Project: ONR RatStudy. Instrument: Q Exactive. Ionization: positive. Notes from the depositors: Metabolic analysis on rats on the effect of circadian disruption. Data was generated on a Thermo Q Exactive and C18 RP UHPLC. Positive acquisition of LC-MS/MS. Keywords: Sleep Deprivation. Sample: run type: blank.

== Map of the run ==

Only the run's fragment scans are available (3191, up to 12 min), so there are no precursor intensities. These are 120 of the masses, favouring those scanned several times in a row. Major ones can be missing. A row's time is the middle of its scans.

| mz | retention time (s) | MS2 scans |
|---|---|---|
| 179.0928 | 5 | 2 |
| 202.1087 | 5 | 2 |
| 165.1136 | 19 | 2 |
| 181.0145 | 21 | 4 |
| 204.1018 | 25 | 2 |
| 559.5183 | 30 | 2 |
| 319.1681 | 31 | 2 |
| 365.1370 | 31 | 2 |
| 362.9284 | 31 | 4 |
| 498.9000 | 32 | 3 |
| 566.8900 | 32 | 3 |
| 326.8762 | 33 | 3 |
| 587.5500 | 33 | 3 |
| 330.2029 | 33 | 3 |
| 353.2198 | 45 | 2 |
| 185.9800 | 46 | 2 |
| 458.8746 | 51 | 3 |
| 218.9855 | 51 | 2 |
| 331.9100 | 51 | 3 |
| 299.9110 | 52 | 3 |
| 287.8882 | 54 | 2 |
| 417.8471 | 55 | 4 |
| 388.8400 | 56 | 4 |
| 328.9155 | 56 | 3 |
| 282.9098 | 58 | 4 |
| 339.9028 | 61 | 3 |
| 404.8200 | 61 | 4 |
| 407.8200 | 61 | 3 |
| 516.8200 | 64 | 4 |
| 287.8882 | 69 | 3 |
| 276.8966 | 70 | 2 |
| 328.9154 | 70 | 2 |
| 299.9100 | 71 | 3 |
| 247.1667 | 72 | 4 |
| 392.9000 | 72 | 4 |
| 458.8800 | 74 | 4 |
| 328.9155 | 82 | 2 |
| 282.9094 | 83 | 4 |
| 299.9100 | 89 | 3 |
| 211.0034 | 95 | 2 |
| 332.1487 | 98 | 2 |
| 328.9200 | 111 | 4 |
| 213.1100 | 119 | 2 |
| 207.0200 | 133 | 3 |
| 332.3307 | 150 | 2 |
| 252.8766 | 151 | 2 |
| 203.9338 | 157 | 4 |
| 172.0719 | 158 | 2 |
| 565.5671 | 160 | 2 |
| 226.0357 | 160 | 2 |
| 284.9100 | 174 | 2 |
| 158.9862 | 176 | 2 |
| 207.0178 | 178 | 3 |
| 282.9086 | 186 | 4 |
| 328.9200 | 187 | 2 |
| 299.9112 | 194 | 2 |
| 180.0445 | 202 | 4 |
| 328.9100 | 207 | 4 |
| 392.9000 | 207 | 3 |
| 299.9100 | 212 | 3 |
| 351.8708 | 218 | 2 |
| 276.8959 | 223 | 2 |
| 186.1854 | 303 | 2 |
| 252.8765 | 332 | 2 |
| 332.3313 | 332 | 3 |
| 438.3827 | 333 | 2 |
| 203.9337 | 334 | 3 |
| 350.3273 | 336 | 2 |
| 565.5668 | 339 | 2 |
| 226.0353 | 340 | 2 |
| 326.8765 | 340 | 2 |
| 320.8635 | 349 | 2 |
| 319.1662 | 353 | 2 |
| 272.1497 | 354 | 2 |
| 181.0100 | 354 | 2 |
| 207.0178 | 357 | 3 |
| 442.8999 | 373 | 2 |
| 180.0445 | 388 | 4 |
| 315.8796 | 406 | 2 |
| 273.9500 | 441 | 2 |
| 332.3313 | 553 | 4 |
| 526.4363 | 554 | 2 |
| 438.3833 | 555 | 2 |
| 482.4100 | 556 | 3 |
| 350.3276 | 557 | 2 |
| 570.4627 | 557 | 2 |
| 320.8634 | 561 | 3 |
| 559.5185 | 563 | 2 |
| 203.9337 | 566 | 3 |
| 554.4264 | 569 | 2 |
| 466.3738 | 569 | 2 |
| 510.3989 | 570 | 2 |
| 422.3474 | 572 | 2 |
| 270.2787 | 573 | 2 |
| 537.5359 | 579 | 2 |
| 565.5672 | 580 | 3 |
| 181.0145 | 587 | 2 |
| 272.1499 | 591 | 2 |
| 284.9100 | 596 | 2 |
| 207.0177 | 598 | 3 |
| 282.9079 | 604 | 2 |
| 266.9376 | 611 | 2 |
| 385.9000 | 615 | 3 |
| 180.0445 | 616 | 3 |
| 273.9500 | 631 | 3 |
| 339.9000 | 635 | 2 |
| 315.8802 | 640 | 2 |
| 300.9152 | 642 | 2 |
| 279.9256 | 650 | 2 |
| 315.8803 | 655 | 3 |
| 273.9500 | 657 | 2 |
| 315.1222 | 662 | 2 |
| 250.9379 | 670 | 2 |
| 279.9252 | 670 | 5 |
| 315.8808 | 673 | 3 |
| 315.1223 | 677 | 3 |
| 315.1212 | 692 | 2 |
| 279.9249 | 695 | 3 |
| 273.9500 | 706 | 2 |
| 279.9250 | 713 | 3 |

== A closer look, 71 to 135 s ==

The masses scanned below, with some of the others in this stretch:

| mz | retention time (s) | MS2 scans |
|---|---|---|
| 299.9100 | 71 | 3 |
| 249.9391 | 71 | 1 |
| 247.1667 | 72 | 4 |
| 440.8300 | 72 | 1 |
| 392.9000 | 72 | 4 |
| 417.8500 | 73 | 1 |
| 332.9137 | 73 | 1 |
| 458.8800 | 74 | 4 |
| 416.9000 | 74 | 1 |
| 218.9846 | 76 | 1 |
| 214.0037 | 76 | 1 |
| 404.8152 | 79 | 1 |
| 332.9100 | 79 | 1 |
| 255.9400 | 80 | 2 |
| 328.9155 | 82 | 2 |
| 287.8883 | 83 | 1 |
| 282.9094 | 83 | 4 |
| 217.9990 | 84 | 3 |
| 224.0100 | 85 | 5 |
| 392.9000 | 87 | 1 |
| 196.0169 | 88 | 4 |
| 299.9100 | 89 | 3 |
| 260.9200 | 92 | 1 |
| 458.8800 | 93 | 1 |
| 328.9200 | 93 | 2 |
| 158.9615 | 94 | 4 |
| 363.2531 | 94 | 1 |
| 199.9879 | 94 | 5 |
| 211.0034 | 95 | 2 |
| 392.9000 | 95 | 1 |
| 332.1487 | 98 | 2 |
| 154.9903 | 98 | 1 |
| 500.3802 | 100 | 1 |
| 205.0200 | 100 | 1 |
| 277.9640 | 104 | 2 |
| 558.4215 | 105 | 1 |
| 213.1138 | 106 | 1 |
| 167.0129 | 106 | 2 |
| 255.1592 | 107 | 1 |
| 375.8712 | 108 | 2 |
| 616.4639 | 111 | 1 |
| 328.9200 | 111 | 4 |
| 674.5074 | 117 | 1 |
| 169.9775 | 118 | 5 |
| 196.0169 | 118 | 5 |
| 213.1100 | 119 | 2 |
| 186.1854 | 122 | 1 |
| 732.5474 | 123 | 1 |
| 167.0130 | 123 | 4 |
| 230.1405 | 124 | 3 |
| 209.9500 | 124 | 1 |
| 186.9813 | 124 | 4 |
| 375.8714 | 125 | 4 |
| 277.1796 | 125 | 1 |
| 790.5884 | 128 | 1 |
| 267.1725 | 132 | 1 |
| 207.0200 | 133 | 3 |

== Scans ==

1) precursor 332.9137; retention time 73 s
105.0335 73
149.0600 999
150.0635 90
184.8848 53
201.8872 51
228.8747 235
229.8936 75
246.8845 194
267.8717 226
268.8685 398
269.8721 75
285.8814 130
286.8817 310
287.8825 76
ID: Likely inorganic or metal-containing ion. Estimated probability 0.80.

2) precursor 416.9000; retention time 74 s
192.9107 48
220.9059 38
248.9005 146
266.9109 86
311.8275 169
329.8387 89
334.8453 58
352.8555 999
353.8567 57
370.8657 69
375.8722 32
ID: Likely inorganic or metal-containing ion. Estimated probability 0.80.

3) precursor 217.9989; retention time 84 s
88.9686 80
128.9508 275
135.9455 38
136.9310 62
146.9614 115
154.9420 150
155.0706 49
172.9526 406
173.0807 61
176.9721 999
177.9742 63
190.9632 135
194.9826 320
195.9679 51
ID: Likely inorganic or metal-containing ion. Estimated probability 0.80.

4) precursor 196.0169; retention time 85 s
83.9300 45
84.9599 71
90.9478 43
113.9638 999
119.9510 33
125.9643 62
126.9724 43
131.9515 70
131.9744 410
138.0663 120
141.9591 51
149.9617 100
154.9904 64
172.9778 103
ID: Likely inorganic or metal-containing ion. Estimated probability 0.80.

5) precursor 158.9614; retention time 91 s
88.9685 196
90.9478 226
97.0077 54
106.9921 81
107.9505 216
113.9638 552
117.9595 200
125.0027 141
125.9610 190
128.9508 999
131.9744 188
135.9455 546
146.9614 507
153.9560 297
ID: Likely salt cluster ion. Estimated probability 0.80.

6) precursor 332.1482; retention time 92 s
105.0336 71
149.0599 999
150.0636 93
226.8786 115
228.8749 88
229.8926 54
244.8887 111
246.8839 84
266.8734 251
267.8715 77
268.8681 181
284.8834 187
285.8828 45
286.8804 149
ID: [M+NH4]+ of C18H18O5; best candidate, uncertain: Diethylene glycol dibenzoate, O=C(OCCOCCOC(=O)c1ccccc1)c1ccccc1. This spectrum alone may not be enough to confirm it. Estimated probability 0.54.
Annotated peaks: m/z 105.0336 C7H5O+; m/z 149.0599 C9H9O2+
Chance of each structure for C18H18O5 [M+NH4]+: Diethylene glycol dibenzoate, O=C(OCCOCCOC(=O)c1ccccc1)c1ccccc1: 0.54; not listed: 0.46

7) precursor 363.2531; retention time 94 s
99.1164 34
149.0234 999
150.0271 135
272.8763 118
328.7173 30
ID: [M+H]+ of C22H34O4; a weak lead is Diheptyl phthalate, CCCCCCCOC(=O)c1ccccc1C(=O)OCCCCCCC or something close to it. Estimated probability 0.62. Class: Benzene and substituted derivatives.
Annotated peaks: m/z 149.0234 C8H5O3+
Chance of each structure for C22H34O4 [M+H]+: Diheptyl phthalate, CCCCCCCOC(=O)c1ccccc1C(=O)OCCCCCCC: 0.10; bis(2,4-dimethylpentan-3-yl) benzene-1,2-dicarboxylate, CC(C)C(OC(=O)c1ccccc1C(=O)OC(C(C)C)C(C)C)C(C)C: 0.10; Diisoheptyl phthalate, CC(C)CCCCOC(=O)c1ccccc1C(=O)OCCCCC(C)C: 0.10; bis(2-ethylpentyl) benzene-1,2-dicarboxylate, CCCC(CC)COC(=O)c1ccccc1C(=O)OCC(CC)CCC: 0.08; bis(2,2,3-trimethylbutyl) benzene-1,2-dicarboxylate, CC(C)C(C)(C)COC(=O)c1ccccc1C(=O)OCC(C)(C)C(C)C: 0.03; not listed: 0.59

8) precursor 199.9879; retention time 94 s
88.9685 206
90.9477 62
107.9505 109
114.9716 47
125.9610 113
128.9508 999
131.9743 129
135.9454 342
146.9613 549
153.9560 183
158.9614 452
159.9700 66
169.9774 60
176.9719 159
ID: Likely inorganic or metal-containing ion. Estimated probability 0.80.

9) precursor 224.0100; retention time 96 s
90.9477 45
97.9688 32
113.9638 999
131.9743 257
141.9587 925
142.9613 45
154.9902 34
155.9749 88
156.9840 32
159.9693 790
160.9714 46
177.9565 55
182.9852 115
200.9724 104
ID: Likely inorganic or metal-containing ion. Estimated probability 0.80.

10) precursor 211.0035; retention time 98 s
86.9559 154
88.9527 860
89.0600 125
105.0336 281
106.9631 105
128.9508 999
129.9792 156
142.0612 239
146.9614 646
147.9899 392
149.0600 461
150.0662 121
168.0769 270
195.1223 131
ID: Formula: undetermined. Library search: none.

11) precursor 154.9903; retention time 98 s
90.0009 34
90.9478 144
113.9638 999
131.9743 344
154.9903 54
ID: Likely inorganic or metal-containing ion. Estimated probability 0.80.

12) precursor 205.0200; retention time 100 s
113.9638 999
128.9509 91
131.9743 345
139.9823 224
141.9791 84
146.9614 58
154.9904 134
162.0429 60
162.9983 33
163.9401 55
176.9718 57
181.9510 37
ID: Likely inorganic or metal-containing ion. Estimated probability 0.80.

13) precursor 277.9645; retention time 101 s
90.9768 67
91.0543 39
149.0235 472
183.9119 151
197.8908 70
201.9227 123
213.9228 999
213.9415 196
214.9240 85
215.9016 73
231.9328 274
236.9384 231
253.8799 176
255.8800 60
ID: Likely inorganic or metal-containing ion. Estimated probability 0.80.

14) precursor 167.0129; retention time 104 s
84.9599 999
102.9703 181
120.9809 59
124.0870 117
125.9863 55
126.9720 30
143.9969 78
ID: Likely inorganic or metal-containing ion. Estimated probability 0.80.

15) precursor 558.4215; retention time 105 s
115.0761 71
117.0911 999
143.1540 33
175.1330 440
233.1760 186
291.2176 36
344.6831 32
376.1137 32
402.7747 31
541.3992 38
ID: [M+NH4]+ of C27H56O10; a weak lead is PPG (9), CC(O)COC(C)COC(C)COC(C)COC(C)COC(C)COC(C)COC(C)COC(C)CO or something close to it. Estimated probability 0.65. Class: Organooxygen compounds.
Annotated peaks: m/z 115.0761 C6H11O2+; m/z 117.0911 C6H13O2+; m/z 175.1330 C9H19O3+; m/z 233.1760 C12H25O4+
Chance of each structure for C27H56O10 [M+NH4]+: PPG (9), CC(O)COC(C)COC(C)COC(C)COC(C)COC(C)COC(C)COC(C)COC(C)CO: 0.33; not listed: 0.67

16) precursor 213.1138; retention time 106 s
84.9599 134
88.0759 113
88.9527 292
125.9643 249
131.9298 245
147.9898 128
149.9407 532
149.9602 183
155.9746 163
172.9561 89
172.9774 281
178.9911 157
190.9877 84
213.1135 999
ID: Best ion formula, uncertain: C11H17O4+. This spectrum alone may not be enough to confirm it. Some main peaks are unassigned, so the spectrum may be mixed.

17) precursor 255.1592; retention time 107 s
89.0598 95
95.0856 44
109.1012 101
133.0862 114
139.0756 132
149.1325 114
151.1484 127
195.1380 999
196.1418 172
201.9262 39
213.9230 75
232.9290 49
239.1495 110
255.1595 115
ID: C14H23O4+; most likely C14H22O4 as [M+H]+. No structure assigned. Estimated probability 0.86.
Annotated peaks: m/z 95.0856 C7H11+; m/z 109.1012 C8H13+; m/z 139.0756 C8H11O2+; m/z 149.1325 C11H17+; m/z 151.1484 C11H19+; m/z 195.1380 C12H19O2+ (loss of C2H4O2); m/z 255.1595 C14H23O4+ precursor

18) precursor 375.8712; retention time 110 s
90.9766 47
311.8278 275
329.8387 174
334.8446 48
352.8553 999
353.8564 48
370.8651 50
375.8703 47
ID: Likely inorganic or metal-containing ion. Estimated probability 0.80.

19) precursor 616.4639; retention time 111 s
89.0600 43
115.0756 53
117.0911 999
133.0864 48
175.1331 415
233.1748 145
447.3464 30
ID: PPG (10), CC(O)COC(C)COC(C)COC(C)COC(C)COC(C)COC(C)COC(C)COC(C)COC(C)CO or a close isomer (C30H62O11, [M+NH4]+). Estimated probability 0.92. Class: Organooxygen compounds.
Annotated peaks: m/z 89.0600 C4H9O2+; m/z 115.0756 C6H11O2+; m/z 117.0911 C6H13O2+; m/z 133.0864 C6H13O3+; m/z 175.1331 C9H19O3+; m/z 233.1748 C12H25O4+
Chance of each structure for C30H62O11 [M+NH4]+: PPG (10), CC(O)COC(C)COC(C)COC(C)COC(C)COC(C)COC(C)COC(C)COC(C)COC(C)CO: 0.23; CC(O)COC(C)COC(C)COC(C)COC(C)COCC(C)OCC(C)OCC(C)OCC(C)OCC(C)O: 0.10; not listed: 0.67

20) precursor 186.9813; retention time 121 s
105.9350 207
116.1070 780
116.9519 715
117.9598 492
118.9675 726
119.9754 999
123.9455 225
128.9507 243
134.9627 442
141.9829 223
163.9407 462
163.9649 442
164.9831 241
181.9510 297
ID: Likely inorganic or metal-containing ion. Estimated probability 0.80.

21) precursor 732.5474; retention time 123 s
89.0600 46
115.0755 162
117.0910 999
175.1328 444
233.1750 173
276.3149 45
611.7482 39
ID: PPG (12), CC(O)COC(C)COC(C)COC(C)COC(C)COC(C)COC(C)COC(C)COC(C)COC(C)COC(C)COC(C)CO or a close isomer (C36H74O13, [M+NH4]+). Estimated probability 0.93. Class: Organooxygen compounds.
Annotated peaks: m/z 89.0600 C4H9O2+; m/z 115.0755 C6H11O2+; m/z 117.0910 C6H13O2+; m/z 175.1328 C9H19O3+; m/z 233.1750 C12H25O4+
Chance of each structure for C36H74O13 [M+NH4]+: PPG (12), CC(O)COC(C)COC(C)COC(C)COC(C)COC(C)COC(C)COC(C)COC(C)COC(C)COC(C)COC(C)CO: 0.44; not listed: 0.56

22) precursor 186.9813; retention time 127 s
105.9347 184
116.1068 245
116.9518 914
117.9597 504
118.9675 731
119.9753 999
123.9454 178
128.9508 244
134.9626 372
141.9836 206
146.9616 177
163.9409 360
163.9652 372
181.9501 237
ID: Likely inorganic or metal-containing ion. Estimated probability 0.80.

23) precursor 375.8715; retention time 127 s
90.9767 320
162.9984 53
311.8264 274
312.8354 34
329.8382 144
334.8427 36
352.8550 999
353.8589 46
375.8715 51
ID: Likely inorganic or metal-containing ion. Estimated probability 0.80.

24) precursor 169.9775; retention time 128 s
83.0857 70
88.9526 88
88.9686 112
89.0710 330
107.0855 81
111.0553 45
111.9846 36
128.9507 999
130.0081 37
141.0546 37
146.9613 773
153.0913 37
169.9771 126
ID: Likely metal adduct ion. Estimated probability 0.53.

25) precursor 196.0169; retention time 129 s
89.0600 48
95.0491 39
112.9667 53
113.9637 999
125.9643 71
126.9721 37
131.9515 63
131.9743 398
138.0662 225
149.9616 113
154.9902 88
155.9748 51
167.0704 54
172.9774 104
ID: Probably not a sample metabolite as such: iron adduct ion, FeC6H10N3O+. Estimated probability 0.83.

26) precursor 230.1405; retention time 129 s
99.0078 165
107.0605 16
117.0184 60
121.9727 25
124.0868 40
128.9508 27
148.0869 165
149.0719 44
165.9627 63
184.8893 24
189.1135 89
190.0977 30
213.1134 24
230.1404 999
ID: The ion is C12H16N5+. A better scan would help confirm this.

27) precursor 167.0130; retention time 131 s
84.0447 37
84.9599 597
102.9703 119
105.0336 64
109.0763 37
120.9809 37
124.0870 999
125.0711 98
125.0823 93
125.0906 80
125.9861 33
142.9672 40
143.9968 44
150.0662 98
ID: Probably not a sample metabolite as such: calcium adduct ion, CaC5H7N2O2+. Estimated probability 0.89.

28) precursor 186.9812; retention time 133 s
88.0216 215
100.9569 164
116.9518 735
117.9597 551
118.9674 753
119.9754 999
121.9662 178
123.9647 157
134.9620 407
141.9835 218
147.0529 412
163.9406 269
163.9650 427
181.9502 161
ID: Likely inorganic or metal-containing ion. Estimated probability 0.80.

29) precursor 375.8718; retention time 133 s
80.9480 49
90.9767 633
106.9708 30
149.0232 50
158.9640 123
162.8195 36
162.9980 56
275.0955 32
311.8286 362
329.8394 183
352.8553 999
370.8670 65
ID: Likely inorganic or metal-containing ion. Estimated probability 0.80.

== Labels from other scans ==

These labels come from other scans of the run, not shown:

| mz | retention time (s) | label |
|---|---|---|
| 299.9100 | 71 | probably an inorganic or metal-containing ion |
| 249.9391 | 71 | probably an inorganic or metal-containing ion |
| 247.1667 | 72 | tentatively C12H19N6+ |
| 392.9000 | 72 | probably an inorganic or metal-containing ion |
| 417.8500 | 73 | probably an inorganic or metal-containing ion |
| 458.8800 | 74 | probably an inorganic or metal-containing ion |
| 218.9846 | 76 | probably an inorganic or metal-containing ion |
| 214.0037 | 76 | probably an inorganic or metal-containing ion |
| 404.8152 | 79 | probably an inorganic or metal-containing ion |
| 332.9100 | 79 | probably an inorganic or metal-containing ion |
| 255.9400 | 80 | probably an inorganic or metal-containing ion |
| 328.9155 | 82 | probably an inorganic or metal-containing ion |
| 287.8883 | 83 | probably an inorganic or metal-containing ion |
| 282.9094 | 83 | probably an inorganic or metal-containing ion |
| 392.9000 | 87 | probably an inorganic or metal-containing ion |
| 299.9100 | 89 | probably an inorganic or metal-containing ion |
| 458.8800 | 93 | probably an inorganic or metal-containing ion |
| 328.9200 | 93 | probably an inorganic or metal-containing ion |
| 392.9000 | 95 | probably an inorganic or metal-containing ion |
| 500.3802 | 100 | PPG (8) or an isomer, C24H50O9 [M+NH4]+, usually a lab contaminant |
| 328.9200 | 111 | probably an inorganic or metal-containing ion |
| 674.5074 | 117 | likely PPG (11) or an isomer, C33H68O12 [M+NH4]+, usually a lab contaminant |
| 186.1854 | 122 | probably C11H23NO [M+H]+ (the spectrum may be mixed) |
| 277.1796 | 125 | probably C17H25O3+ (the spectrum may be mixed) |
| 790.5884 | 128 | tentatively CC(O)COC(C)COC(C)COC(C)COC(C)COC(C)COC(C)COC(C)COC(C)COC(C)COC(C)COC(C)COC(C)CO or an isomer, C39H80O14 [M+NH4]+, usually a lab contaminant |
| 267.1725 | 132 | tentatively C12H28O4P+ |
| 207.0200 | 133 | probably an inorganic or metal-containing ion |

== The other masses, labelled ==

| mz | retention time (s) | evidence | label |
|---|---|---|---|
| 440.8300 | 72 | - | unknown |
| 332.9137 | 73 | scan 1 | probably an inorganic or metal-containing ion |
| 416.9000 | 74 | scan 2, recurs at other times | probably an inorganic or metal-containing ion (perhaps background, or a peak's tail) |
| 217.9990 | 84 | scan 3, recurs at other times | probably an inorganic or metal-containing ion (perhaps background, or a peak's tail) |
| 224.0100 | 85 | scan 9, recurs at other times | probably an inorganic or metal-containing ion (perhaps background, or a peak's tail) |
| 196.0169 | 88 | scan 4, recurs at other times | probably an inorganic or metal-containing ion (perhaps background, or a peak's tail) |
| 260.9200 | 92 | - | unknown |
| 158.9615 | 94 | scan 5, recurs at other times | probably a salt cluster ion (perhaps background, or a peak's tail) |
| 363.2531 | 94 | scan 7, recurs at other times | tentatively Diheptyl phthalate or an isomer, C22H34O4 [M+H]+, usually a lab contaminant (perhaps background, or a peak's tail) |
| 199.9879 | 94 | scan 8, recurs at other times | probably an inorganic or metal-containing ion (perhaps background, or a peak's tail) |
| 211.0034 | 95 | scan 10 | unknown |
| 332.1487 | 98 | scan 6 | tentatively Diethylene glycol dibenzoate, C18H18O5 [M+NH4]+, usually a lab contaminant |
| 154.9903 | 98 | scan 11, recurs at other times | probably an inorganic or metal-containing ion (perhaps background, or a peak's tail) |
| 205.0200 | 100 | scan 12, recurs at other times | probably an inorganic or metal-containing ion (perhaps background, or a peak's tail) |
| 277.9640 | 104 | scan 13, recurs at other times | probably an inorganic or metal-containing ion (perhaps background, or a peak's tail) |
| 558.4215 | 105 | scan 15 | tentatively PPG (9) or an isomer, C27H56O10 [M+NH4]+, usually a lab contaminant |
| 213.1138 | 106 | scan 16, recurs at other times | tentatively C11H17O4+ (the spectrum may be mixed) (perhaps background, or a peak's tail) |
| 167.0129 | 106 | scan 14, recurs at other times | probably an inorganic or metal-containing ion (perhaps background, or a peak's tail) |
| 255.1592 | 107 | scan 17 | probably C14H22O4 [M+H]+ |
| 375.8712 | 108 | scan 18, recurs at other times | probably an inorganic or metal-containing ion (perhaps background, or a peak's tail) |
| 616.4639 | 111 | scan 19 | PPG (10) or an isomer, C30H62O11 [M+NH4]+, usually a lab contaminant |
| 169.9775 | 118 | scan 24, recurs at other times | probably a metal adduct ion (perhaps background, or a peak's tail) |
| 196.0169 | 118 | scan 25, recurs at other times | probably an iron adduct ion (perhaps background, or a peak's tail) |
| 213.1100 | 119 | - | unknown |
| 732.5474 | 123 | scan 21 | PPG (12) or an isomer, C36H74O13 [M+NH4]+, usually a lab contaminant |
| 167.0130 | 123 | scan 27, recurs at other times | probably a calcium adduct ion (perhaps background, or a peak's tail) |
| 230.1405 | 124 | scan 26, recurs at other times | probably C12H16N5+ (perhaps background, or a peak's tail) |
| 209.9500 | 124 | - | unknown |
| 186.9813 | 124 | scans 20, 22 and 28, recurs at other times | probably an inorganic or metal-containing ion (perhaps background, or a peak's tail) |
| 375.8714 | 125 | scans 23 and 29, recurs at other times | probably an inorganic or metal-containing ion (perhaps background, or a peak's tail) |